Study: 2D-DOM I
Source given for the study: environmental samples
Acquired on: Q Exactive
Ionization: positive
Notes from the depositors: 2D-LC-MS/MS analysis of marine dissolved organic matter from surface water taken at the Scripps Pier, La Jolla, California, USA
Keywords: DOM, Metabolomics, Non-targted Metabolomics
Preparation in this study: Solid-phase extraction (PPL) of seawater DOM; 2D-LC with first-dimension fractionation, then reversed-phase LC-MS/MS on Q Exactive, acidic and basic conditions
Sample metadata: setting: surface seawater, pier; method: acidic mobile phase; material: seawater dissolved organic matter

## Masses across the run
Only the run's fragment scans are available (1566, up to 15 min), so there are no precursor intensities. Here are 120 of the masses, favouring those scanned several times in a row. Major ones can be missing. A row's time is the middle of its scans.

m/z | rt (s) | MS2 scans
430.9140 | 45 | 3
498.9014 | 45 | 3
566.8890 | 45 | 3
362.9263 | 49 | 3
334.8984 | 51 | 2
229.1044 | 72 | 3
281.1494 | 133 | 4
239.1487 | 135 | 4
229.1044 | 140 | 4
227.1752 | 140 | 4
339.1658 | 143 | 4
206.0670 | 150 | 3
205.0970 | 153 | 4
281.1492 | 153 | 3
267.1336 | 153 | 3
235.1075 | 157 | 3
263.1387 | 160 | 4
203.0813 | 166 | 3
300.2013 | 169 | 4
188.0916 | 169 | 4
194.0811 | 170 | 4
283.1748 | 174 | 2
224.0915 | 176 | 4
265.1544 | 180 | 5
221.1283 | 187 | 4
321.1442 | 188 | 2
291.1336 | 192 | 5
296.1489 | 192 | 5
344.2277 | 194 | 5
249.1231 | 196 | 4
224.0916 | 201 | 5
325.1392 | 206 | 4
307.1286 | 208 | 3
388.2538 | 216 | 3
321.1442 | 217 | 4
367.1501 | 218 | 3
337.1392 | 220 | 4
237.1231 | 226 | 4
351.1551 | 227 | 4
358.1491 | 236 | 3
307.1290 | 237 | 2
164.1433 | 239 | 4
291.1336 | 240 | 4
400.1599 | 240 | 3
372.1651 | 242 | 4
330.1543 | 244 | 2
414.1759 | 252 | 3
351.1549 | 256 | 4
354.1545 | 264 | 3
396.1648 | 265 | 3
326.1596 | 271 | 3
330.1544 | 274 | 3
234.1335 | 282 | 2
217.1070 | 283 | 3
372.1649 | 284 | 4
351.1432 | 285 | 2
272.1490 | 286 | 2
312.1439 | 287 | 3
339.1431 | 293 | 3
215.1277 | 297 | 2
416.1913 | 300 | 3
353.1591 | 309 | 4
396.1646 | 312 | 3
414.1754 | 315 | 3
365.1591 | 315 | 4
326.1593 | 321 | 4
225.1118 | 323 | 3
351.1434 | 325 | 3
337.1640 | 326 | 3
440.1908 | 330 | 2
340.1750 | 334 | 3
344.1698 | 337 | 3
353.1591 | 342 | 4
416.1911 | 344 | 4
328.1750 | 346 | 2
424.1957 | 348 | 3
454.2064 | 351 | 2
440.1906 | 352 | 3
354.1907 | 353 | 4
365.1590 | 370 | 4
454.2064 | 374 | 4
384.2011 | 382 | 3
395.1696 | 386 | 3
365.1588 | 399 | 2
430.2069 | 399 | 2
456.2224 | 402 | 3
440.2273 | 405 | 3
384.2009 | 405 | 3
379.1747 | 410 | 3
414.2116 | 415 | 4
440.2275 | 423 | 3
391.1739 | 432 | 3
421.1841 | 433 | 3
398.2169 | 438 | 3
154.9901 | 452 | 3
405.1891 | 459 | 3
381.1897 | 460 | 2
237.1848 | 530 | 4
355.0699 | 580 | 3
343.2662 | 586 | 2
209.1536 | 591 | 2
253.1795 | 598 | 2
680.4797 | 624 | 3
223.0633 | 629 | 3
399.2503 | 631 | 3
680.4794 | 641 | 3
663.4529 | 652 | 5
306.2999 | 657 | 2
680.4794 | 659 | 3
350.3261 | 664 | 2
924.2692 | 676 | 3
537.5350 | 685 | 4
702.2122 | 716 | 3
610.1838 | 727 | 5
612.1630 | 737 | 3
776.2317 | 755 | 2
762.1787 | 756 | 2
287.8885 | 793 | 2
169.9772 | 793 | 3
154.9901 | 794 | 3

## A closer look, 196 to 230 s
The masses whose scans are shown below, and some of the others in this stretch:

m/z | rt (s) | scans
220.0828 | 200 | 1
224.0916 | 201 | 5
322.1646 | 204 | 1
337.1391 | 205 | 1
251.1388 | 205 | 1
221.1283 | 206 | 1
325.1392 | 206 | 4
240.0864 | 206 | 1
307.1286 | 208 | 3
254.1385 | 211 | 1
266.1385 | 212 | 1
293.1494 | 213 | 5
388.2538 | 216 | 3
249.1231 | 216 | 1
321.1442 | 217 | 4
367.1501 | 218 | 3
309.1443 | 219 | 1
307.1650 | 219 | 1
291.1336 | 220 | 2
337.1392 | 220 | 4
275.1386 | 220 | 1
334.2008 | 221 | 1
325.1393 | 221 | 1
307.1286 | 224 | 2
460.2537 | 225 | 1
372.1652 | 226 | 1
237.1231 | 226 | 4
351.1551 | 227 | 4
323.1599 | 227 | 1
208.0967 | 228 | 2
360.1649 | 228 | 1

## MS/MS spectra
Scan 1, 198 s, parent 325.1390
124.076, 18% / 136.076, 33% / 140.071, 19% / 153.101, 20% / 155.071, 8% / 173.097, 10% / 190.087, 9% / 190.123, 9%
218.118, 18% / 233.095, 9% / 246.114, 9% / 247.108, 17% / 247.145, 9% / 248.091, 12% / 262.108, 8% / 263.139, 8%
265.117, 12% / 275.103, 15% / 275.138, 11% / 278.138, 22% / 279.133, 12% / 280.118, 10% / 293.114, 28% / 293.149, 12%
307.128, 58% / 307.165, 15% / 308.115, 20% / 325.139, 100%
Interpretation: Ion formula C15H21N2O6+; adduct and structure open. (p = 0.99).
Annotated peaks:
325.139 C15H21N2O6+ (precursor)
307.128 C15H19N2O5+ (H2O lost)
293.114 C14H17N2O5+ (CH4O lost)
280.118 C14H18NO5+ (CH3NO lost)
279.133 C14H19N2O4+ (CH2O2 lost)
275.103 C14H15N2O4+
265.117 C13H17N2O4+ (C2H4O2 lost)
263.139 C14H19N2O3+ (CH2O3 lost)
262.108 C14H16NO4+ (CH5NO2 lost)
247.145 C14H19N2O2+ (CH2O4 lost)
247.108 C13H15N2O3+ (C2H6O3 lost)
218.118 C13H16NO2+ (C2H5NO4 lost)
190.123 C12H16NO+ (C3H5NO5 lost)
190.087 C11H12NO2+ (C4H9NO4 lost)
173.097 C12H13O+ (C3H8N2O5 lost)
155.071 C8H11O3+ (C7H10N2O3 lost)
153.101 C8H13N2O+ (C7H8O5 lost)
140.071 C7H10NO2+ (C8H11NO4 lost)
136.076 C8H10NO+ (C7H11NO5 lost)
124.076 C7H10NO+

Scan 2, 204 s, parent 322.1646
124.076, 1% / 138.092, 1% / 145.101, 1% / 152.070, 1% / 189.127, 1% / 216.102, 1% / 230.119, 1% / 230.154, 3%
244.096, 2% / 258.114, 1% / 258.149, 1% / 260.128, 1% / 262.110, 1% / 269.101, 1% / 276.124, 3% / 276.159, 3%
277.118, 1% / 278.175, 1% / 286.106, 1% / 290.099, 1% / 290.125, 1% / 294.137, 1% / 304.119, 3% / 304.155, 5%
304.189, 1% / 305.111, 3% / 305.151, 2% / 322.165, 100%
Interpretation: Likely formula C17H23NO5 ([M+H]+, ion C17H24NO5+). (p = 0.84).
Annotated peaks:
322.165 C17H24NO5+ (precursor)
304.155 C17H22NO4+ (H2O lost)
278.175 C16H24NO3+ (CO2 lost)
276.159 C16H22NO3+ (CH2O2 lost)
276.124 C15H18NO4+ (C2H6O lost)
260.128 C15H18NO3+ (C2H6O2 lost)
258.149 C16H20NO2+ (CH2O2 + H2O lost)
258.114 C15H16NO3+
244.096 C14H14NO3+
230.154 C15H20NO+ (C2H4O4 lost)
216.102 C13H14NO2+ (C4H10O3 lost)
189.127 C13H17O+ (C4H7NO4 lost)
152.070 C8H10NO2+ (C9H14O3 lost)
145.101 C11H13+ (C6H11NO5 lost)
138.092 C8H12NO+ (C9H12O4 lost)
124.076 C7H10NO+ (C10H14O4 lost)

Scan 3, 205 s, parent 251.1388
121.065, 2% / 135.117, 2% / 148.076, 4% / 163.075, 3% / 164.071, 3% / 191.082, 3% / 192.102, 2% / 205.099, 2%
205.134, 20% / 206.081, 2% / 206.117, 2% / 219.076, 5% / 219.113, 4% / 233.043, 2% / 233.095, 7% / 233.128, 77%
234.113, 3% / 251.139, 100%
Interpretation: Likely formula C13H18N2O3 ([M+H]+, ion C13H19N2O3+). (p = 0.72).
Annotated peaks:
251.139 C13H19N2O3+ (precursor)
234.113 C13H16NO3+ (NH3 lost)
233.128 C13H17N2O2+ (H2O lost)
219.113 C12H15N2O2+ (CH4O lost)
205.134 C12H17N2O+ (CH2O2 lost)
191.082 C10H11N2O2+ (C3H8O lost)
164.071 C9H10NO2+ (C4H9NO lost)
148.076 C9H10NO+ (C4H9NO2 lost)

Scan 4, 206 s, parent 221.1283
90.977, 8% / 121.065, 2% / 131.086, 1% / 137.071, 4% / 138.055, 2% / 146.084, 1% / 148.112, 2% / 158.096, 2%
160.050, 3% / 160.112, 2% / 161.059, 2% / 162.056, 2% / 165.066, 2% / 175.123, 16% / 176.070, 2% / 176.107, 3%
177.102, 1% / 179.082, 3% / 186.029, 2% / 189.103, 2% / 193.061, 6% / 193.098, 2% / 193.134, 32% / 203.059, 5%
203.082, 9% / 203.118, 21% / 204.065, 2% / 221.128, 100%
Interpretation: Ion formula C12H17N2O2+; adduct and structure open. (p = 0.98).
Annotated peaks:
221.128 C12H17N2O2+ (precursor)
203.118 C12H15N2O+ (H2O lost)
193.134 C11H17N2O+ (CO lost)
193.098 C10H13N2O2+ (C2H4 lost)
189.103 C11H13N2O+ (CH4O lost)
179.082 C9H11N2O2+ (C3H6 lost)
177.102 C10H13N2O+ (C2H4O lost)
176.107 C11H14NO+ (CH3NO lost)
176.070 C10H10NO2+ (C2H7N lost)
175.123 C11H15N2+ (CH2O2 lost)
165.066 C8H9N2O2+ (C4H8 lost)
162.056 C9H8NO2+ (C3H9N lost)
161.059 C10H9O2+ (C2H8N2 lost)
160.112 C11H14N+ (CH3NO2 lost)
158.096 C11H12N+ (CH5NO2 lost)
148.112 C10H14N+ (C2H3NO2 lost)
138.055 C7H8NO2+ (C5H9N lost)
137.071 C7H9N2O+ (C5H8O lost)
131.086 C10H11+ (C2H6N2O2 lost)
121.065 C8H9O+ (C4H8N2O lost)

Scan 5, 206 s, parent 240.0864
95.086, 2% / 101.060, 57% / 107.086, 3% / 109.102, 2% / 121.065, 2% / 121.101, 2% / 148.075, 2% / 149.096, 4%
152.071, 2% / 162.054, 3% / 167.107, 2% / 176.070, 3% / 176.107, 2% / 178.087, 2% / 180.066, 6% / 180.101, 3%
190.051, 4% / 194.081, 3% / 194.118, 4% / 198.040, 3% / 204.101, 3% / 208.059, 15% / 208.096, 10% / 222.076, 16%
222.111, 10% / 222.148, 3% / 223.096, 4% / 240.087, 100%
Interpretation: Ion formula C11H14NO5+; adduct and structure open. (p = 0.99).
Annotated peaks:
240.087 C11H14NO5+ (precursor)
222.076 C11H12NO4+ (H2O lost)
198.040 C8H8NO5+ (C3H6 lost)
194.081 C10H12NO3+ (CH2O2 lost)
190.051 C10H8NO3+
180.066 C9H10NO3+ (C2H4O2 lost)
178.087 C10H12NO2+ (CH2O3 lost)
176.070 C10H10NO2+ (CH2O2 + H2O lost)
162.054 C9H8NO2+ (C2H6O3 lost)
152.071 C8H10NO2+ (C3H4O3 lost)
149.096 C10H13O+ (CHNO4 lost)
121.101 C9H13+ (C2HNO5 lost)
107.086 C8H11+ (C3H3NO5 lost)
101.060 C5H9O2+ (C6H5NO3 lost)

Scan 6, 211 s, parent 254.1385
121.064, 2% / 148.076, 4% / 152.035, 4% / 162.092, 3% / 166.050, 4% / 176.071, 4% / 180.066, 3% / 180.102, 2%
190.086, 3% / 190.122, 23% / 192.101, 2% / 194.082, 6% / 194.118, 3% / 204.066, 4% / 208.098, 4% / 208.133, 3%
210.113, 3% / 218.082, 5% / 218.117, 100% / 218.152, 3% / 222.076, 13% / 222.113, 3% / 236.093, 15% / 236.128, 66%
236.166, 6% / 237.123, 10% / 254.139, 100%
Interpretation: Likely formula C13H19NO4 ([M+H]+, ion C13H20NO4+). (p = 0.89).
Annotated peaks:
254.139 C13H20NO4+ (precursor)
236.128 C13H18NO3+ (H2O lost)
218.117 C13H16NO2+ (2 H2O lost)
208.098 C11H14NO3+ (C2H6O lost)
194.082 C10H12NO3+ (C3H8O lost)
190.122 C12H16NO+ (CH2O2 + H2O lost)
166.050 C8H8NO3+ (C5H12O lost)
152.035 C7H6NO3+ (C6H14O lost)
148.076 C9H10NO+ (C4H10O3 lost)

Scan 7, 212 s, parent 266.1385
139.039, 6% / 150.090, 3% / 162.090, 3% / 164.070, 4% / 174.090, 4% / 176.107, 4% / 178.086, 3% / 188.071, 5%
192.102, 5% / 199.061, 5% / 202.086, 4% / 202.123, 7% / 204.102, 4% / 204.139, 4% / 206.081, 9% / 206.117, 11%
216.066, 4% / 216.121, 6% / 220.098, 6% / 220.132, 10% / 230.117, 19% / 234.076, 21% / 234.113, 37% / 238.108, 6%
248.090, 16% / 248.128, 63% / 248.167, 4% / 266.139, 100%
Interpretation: Ion formula C14H20NO4+; adduct and structure open. (p = 1.00).
Annotated peaks:
266.139 C14H20NO4+ (precursor)
248.128 C14H18NO3+ (H2O lost)
238.108 C12H16NO4+ (C2H4 lost)
234.113 C13H16NO3+ (CH4O lost)
230.117 C14H16NO2+ (2 H2O lost)
220.098 C12H14NO3+ (C2H6O lost)
206.117 C12H16NO2+ (C2H4O2 lost)
206.081 C11H12NO3+ (C3H8O lost)
204.139 C13H18NO+ (CH2O3 lost)
204.102 C12H14NO2+ (C2H6O2 lost)
202.123 C13H16NO+ (CH2O2 + H2O lost)
202.086 C12H12NO2+
192.102 C11H14NO2+ (C3H6O2 lost)
188.071 C11H10NO2+
178.086 C10H12NO2+ (C4H8O2 lost)
176.107 C11H14NO+ (C3H6O3 lost)
164.070 C9H10NO2+ (C5H10O2 lost)
139.039 C7H7O3+ (C7H13NO lost)

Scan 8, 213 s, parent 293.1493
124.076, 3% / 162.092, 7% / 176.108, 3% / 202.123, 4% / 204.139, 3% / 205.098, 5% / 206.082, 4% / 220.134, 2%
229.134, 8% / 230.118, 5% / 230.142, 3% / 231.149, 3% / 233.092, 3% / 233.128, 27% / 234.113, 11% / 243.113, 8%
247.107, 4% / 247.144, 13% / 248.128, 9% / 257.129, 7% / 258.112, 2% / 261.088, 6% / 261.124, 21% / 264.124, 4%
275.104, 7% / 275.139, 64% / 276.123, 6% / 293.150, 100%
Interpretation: Ion formula C15H21N2O4+; adduct and structure open. (p = 1.00).
Annotated peaks:
293.150 C15H21N2O4+ (precursor)
276.123 C15H18NO4+ (NH3 lost)
275.139 C15H19N2O3+ (H2O lost)
264.124 C14H18NO4+ (CH3N lost)
261.124 C14H17N2O3+ (CH4O lost)
257.129 C15H17N2O2+ (2 H2O lost)
248.128 C14H18NO3+ (CH3NO lost)
247.144 C14H19N2O2+ (CH2O2 lost)
247.107 C13H15N2O3+ (C2H6O lost)
243.113 C14H15N2O2+
234.113 C13H16NO3+ (C2H5NO lost)
233.128 C13H17N2O2+ (C2H4O2 lost)
233.092 C12H13N2O3+ (C3H8O lost)
231.149 C14H19N2O+ (CH2O3 lost)
230.118 C14H16NO2+ (CH5NO2 lost)
229.134 C14H17N2O+ (CH2O2 + H2O lost)
206.082 C11H12NO3+ (C4H9NO lost)
205.098 C11H13N2O2+ (C4H8O2 lost)
204.139 C13H18NO+ (C2H3NO3 lost)
202.123 C13H16NO+ (C2H5NO3 lost)
176.108 C11H14NO+ (C4H7NO3 lost)
162.092 C10H12NO+ (C5H9NO3 lost)

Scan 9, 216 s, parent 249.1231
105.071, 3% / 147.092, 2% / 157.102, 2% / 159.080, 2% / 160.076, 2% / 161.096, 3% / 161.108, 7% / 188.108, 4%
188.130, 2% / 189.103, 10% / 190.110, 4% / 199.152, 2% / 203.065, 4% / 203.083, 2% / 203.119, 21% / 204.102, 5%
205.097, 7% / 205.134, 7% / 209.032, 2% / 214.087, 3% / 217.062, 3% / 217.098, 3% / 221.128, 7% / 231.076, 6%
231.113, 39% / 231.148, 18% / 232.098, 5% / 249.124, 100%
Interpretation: Ion formula C13H17N2O3+; adduct and structure open. (p = 1.00).
Annotated peaks:
249.124 C13H17N2O3+ (precursor)
232.098 C13H14NO3+ (NH3 lost)
231.113 C13H15N2O2+ (H2O lost)
221.128 C12H17N2O2+ (CO lost)
217.098 C12H13N2O2+ (CH4O lost)
214.087 C13H12NO2+ (H2O + NH3 lost)
205.134 C12H17N2O+ (CO2 lost)
205.097 C11H13N2O2+ (C2H4O lost)
204.102 C12H14NO2+ (CH3NO lost)
203.119 C12H15N2O+ (CH2O2 lost)
189.103 C11H13N2O+ (C2H4O2 lost)
188.108 C12H14NO+ (CH3NO2 lost)
161.108 C10H13N2+ (C3H4O3 lost)
161.096 C11H13O+ (C2H4N2O2 lost)
160.076 C10H10NO+ (C3H7NO2 lost)
159.080 C11H11O+ (C2H6N2O2 lost)
157.102 C12H13+ (CH4N2O3 lost)
147.092 C9H11N2+ (C4H6O3 lost)
105.071 C8H9+ (C5H8N2O3 lost)

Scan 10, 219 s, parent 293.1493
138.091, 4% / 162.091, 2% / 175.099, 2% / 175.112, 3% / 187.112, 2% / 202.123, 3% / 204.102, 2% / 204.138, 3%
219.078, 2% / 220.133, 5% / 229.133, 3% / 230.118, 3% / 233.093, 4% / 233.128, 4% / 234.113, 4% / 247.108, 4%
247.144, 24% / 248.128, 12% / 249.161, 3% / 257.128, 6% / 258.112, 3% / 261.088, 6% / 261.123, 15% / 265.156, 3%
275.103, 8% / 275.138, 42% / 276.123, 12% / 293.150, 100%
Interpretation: Ion formula C15H21N2O4+; adduct and structure open. (p = 0.99).
Annotated peaks:
293.150 C15H21N2O4+ (precursor)
276.123 C15H18NO4+ (NH3 lost)
275.138 C15H19N2O3+ (H2O lost)
265.156 C14H21N2O3+ (CO lost)
261.123 C14H17N2O3+ (CH4O lost)
258.112 C15H16NO3+ (H2O + NH3 lost)
257.128 C15H17N2O2+ (2 H2O lost)
249.161 C14H21N2O2+ (CO2 lost)
248.128 C14H18NO3+ (CH3NO lost)
247.144 C14H19N2O2+ (CH2O2 lost)
247.108 C13H15N2O3+ (C2H6O lost)
234.113 C13H16NO3+ (C2H5NO lost)
233.128 C13H17N2O2+ (C2H4O2 lost)
230.118 C14H16NO2+ (CH5NO2 lost)
229.133 C14H17N2O+ (CH2O2 + H2O lost)
220.133 C13H18NO2+ (C2H3NO2 lost)
204.138 C13H18NO+ (C2H3NO3 lost)
204.102 C12H14NO2+ (C3H7NO2 lost)
202.123 C13H16NO+ (C2H5NO3 lost)
187.112 C13H15O+ (C2H6N2O3 lost)
175.112 C12H15O+ (C3H6N2O3 lost)
162.091 C10H12NO+ (C5H9NO3 lost)
138.091 C8H12NO+ (C7H9NO3 lost)

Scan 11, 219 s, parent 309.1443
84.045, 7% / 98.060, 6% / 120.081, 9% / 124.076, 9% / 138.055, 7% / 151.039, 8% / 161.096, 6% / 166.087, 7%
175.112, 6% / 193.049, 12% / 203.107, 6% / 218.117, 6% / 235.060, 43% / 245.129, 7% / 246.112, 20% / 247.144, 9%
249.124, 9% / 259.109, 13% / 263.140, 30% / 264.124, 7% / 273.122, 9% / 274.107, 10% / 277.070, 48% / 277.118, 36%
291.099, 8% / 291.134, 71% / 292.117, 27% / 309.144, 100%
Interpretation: Ion formula C15H21N2O5+; adduct and structure open. (p = 0.99).
Annotated peaks:
309.144 C15H21N2O5+ (precursor)
291.134 C15H19N2O4+ (H2O lost)
277.118 C14H17N2O4+ (CH4O lost)
274.107 C15H16NO4+ (H2O + NH3 lost)
264.124 C14H18NO4+ (CH3NO lost)
263.140 C14H19N2O3+ (CH2O2 lost)
259.109 C14H15N2O3+
249.124 C13H17N2O3+ (C2H4O2 lost)
247.144 C14H19N2O2+ (CH2O3 lost)
246.112 C14H16NO3+ (CH5NO2 lost)
245.129 C14H17N2O2+ (CH2O2 + H2O lost)
235.060 C12H11O5+ (C3H10N2 lost)
218.117 C13H16NO2+ (C2H5NO3 lost)
203.107 C13H15O2+ (C2H6N2O3 lost)
193.049 C10H9O4+ (C5H12N2O lost)
175.112 C12H15O+ (C3H6N2O4 lost)
166.087 C9H12NO2+ (C6H9NO3 lost)
161.096 C11H13O+ (C4H8N2O4 lost)
151.039 C8H7O3+ (C7H14N2O2 lost)
138.055 C7H8NO2+ (C8H13NO3 lost)
124.076 C7H10NO+ (C8H11NO4 lost)
120.081 C8H10N+ (C7H11NO5 lost)
98.060 C5H8NO+
84.045 C4H6NO+

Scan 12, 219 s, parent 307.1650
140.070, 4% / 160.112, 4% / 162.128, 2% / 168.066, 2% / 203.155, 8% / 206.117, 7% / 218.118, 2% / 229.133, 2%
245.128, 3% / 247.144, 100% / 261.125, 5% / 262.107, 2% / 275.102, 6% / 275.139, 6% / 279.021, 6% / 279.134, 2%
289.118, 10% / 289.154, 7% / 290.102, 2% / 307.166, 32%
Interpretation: Ion formula probably C16H23N2O4+. (p = 0.75).
Annotated peaks:
307.166 C16H23N2O4+ (precursor)
289.154 C16H21N2O3+ (H2O lost)
275.139 C15H19N2O3+ (CH4O lost)
261.125 C14H17N2O3+ (C2H6O lost)
247.144 C14H19N2O2+ (C2H4O2 lost)
206.117 C12H16NO2+ (C4H7NO2 lost)
203.155 C13H19N2+ (C3H4O4 lost)
140.070 C7H10NO2+ (C9H13NO2 lost)

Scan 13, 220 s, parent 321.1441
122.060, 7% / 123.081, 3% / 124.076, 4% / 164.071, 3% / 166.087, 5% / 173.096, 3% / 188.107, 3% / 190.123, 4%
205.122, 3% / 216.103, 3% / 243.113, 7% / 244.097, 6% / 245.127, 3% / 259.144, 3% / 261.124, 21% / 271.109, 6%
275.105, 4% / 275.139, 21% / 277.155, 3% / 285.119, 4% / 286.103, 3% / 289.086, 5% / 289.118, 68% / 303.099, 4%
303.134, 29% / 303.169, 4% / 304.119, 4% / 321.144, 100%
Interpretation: Ion formula C16H21N2O5+; adduct and structure open. (p = 1.00).
Annotated peaks:
321.144 C16H21N2O5+ (precursor)
304.119 C16H18NO5+ (NH3 lost)
303.134 C16H19N2O4+ (H2O lost)
289.118 C15H17N2O4+ (CH4O lost)
277.155 C15H21N2O3+ (CO2 lost)
275.139 C15H19N2O3+ (CH2O2 lost)
271.109 C15H15N2O3+
261.124 C14H17N2O3+ (C2H4O2 lost)
259.144 C15H19N2O2+ (CH2O3 lost)
244.097 C14H14NO3+ (C2H7NO2 lost)
243.113 C14H15N2O2+ (C2H6O3 lost)
216.103 C13H14NO2+ (C3H7NO3 lost)
205.122 C13H17O2+ (C3H4N2O3 lost)
190.123 C12H16NO+ (C4H5NO4 lost)
188.107 C12H14NO+ (C4H7NO4 lost)
173.096 C12H13O+ (C4H8N2O4 lost)
166.087 C9H12NO2+ (C7H9NO3 lost)
164.071 C9H10NO2+ (C7H11NO3 lost)
124.076 C7H10NO+ (C9H11NO4 lost)
123.081 C8H11O+ (C8H10N2O4 lost)
122.060 C7H8NO+ (C9H13NO4 lost)

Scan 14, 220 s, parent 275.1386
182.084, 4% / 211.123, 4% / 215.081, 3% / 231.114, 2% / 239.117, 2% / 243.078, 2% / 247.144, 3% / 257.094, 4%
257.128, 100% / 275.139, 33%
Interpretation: Ion formula C15H19N2O3+; adduct and structure open. (p = 0.99).
Annotated peaks:
275.139 C15H19N2O3+ (precursor)
257.128 C15H17N2O2+ (H2O lost)

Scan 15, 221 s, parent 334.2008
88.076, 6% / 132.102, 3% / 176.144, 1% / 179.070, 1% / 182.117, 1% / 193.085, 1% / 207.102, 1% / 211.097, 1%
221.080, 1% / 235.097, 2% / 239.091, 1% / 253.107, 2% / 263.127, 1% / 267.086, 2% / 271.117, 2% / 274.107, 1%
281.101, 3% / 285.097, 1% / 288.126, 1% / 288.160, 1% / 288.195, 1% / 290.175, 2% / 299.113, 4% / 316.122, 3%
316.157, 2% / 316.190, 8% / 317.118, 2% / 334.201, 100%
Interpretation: Ion formula C19H28NO4+; adduct and structure open. (p = 0.99).
Annotated peaks:
334.201 C19H28NO4+ (precursor)
316.190 C19H26NO3+ (H2O lost)
290.175 C17H24NO3+ (C2H4O lost)
288.195 C18H26NO2+ (CH2O2 lost)
288.160 C17H22NO3+ (C2H6O lost)
235.097 C13H15O4+ (C6H13N lost)
221.080 C12H13O4+ (C7H15N lost)
211.097 C11H15O4+ (C8H13N lost)
207.102 C12H15O3+ (C7H13NO lost)
193.085 C11H13O3+ (C8H15NO lost)
182.117 C10H16NO2+ (C9H12O2 lost)
179.070 C10H11O3+ (C9H17NO lost)
176.144 C12H18N+ (C7H10O4 lost)
132.102 C6H14NO2+
88.076 C4H10NO+
Ranked candidates for C19H27NO4 [M+H]+:
Drotebanol, COc1ccc2c(c1OC)C13CCN(C)C(C2)C1(O)CCC(O)C3, p=0.07
Methiosetin, CC(O)C1C(=O)C(=C(O)C2C(C)C=CC3CCCCC32)C(=O)N1C, p=0.04
something else, p=0.89

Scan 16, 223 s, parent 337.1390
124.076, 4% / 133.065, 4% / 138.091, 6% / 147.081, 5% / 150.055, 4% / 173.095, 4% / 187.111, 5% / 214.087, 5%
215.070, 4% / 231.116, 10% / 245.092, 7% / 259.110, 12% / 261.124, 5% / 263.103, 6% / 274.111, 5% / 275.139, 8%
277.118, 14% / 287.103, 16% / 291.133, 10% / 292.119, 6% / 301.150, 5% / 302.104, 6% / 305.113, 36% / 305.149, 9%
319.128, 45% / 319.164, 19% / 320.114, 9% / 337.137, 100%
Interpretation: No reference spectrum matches. No formula scored well. Mass differences fit H2O to 319.128, CH4O to 305.113, CH2O2 to 291.133, C2H4O2 to 277.118. Low-mass fragments fit 138.091 C8H12NO+, 124.076 C7H10NO+.

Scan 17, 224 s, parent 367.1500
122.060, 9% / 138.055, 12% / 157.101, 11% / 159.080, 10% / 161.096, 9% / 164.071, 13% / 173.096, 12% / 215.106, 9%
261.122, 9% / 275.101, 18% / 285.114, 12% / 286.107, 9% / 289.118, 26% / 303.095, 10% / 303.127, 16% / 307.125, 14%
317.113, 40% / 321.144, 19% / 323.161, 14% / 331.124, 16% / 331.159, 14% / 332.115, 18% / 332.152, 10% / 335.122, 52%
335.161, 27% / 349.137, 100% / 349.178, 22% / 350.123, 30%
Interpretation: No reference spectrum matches. No formula scored well. Mass differences fit NH3 to 350.123, H2O + NH3 to 332.115, CO2 to 323.161, CH2O2 to 321.144. Low-mass fragments fit 157.101 C12H13+, 138.055 C7H8NO2+, 122.060 C7H8NO+.

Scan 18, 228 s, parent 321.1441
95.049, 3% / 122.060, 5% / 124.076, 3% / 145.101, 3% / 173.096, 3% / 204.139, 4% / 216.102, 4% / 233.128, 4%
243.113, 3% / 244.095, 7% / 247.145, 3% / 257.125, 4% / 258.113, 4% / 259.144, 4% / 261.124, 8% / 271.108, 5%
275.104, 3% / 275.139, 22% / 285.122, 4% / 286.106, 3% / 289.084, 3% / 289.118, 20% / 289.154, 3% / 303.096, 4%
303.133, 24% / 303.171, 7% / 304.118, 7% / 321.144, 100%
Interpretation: Ion formula C16H21N2O5+; adduct and structure open. (p = 1.00).
Annotated peaks:
321.144 C16H21N2O5+ (precursor)
304.118 C16H18NO5+ (NH3 lost)
303.133 C16H19N2O4+ (H2O lost)
289.118 C15H17N2O4+ (CH4O lost)
275.139 C15H19N2O3+ (CH2O2 lost)
275.104 C14H15N2O4+ (C2H6O lost)
271.108 C15H15N2O3+
261.124 C14H17N2O3+ (C2H4O2 lost)
259.144 C15H19N2O2+ (CH2O3 lost)
258.113 C15H16NO3+ (CH5NO2 lost)
257.125 C12H19NO5+•
247.145 C14H19N2O2+ (C2H2O3 lost)
243.113 C14H15N2O2+ (C2H6O3 lost)
233.128 C13H17N2O2+ (C3H4O3 lost)
216.102 C13H14NO2+ (C3H7NO3 lost)
204.139 C13H18NO+ (C3H3NO4 lost)
173.096 C12H13O+ (C4H8N2O4 lost)
145.101 C11H13+ (C5H8N2O5 lost)
124.076 C7H10NO+ (C9H11NO4 lost)
122.060 C7H8NO+ (C9H13NO4 lost)
95.049 C6H7O+

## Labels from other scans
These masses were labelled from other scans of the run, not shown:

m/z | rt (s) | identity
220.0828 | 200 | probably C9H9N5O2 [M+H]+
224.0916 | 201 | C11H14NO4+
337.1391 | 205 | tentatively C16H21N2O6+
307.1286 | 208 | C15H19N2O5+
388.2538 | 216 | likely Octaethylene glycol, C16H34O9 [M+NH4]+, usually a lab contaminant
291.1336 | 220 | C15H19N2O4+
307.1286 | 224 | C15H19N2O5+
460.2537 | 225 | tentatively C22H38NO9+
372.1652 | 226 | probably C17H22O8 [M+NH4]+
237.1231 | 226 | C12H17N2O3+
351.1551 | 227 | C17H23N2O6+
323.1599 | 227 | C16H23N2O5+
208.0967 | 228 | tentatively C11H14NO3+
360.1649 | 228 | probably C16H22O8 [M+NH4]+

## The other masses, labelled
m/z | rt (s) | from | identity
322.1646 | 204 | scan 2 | probably C17H23NO5 [M+H]+
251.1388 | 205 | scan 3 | probably C13H18N2O3 [M+H]+
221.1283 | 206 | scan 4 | C12H17N2O2+
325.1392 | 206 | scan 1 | C15H21N2O6+
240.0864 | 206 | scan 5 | C11H14NO5+
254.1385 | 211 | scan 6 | probably C13H19NO4 [M+H]+
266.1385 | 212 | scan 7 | C14H20NO4+
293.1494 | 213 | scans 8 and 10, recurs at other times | C15H21N2O4+ (perhaps background, or a peak's tail)
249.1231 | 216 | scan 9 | C13H17N2O3+
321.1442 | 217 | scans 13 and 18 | C16H21N2O5+
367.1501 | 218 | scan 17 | unassigned
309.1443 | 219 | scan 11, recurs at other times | C15H21N2O5+ (perhaps background, or a peak's tail)
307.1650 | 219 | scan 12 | tentatively C16H23N2O4+
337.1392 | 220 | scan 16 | unassigned
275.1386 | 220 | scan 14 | C15H19N2O3+
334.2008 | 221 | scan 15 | C19H28NO4+
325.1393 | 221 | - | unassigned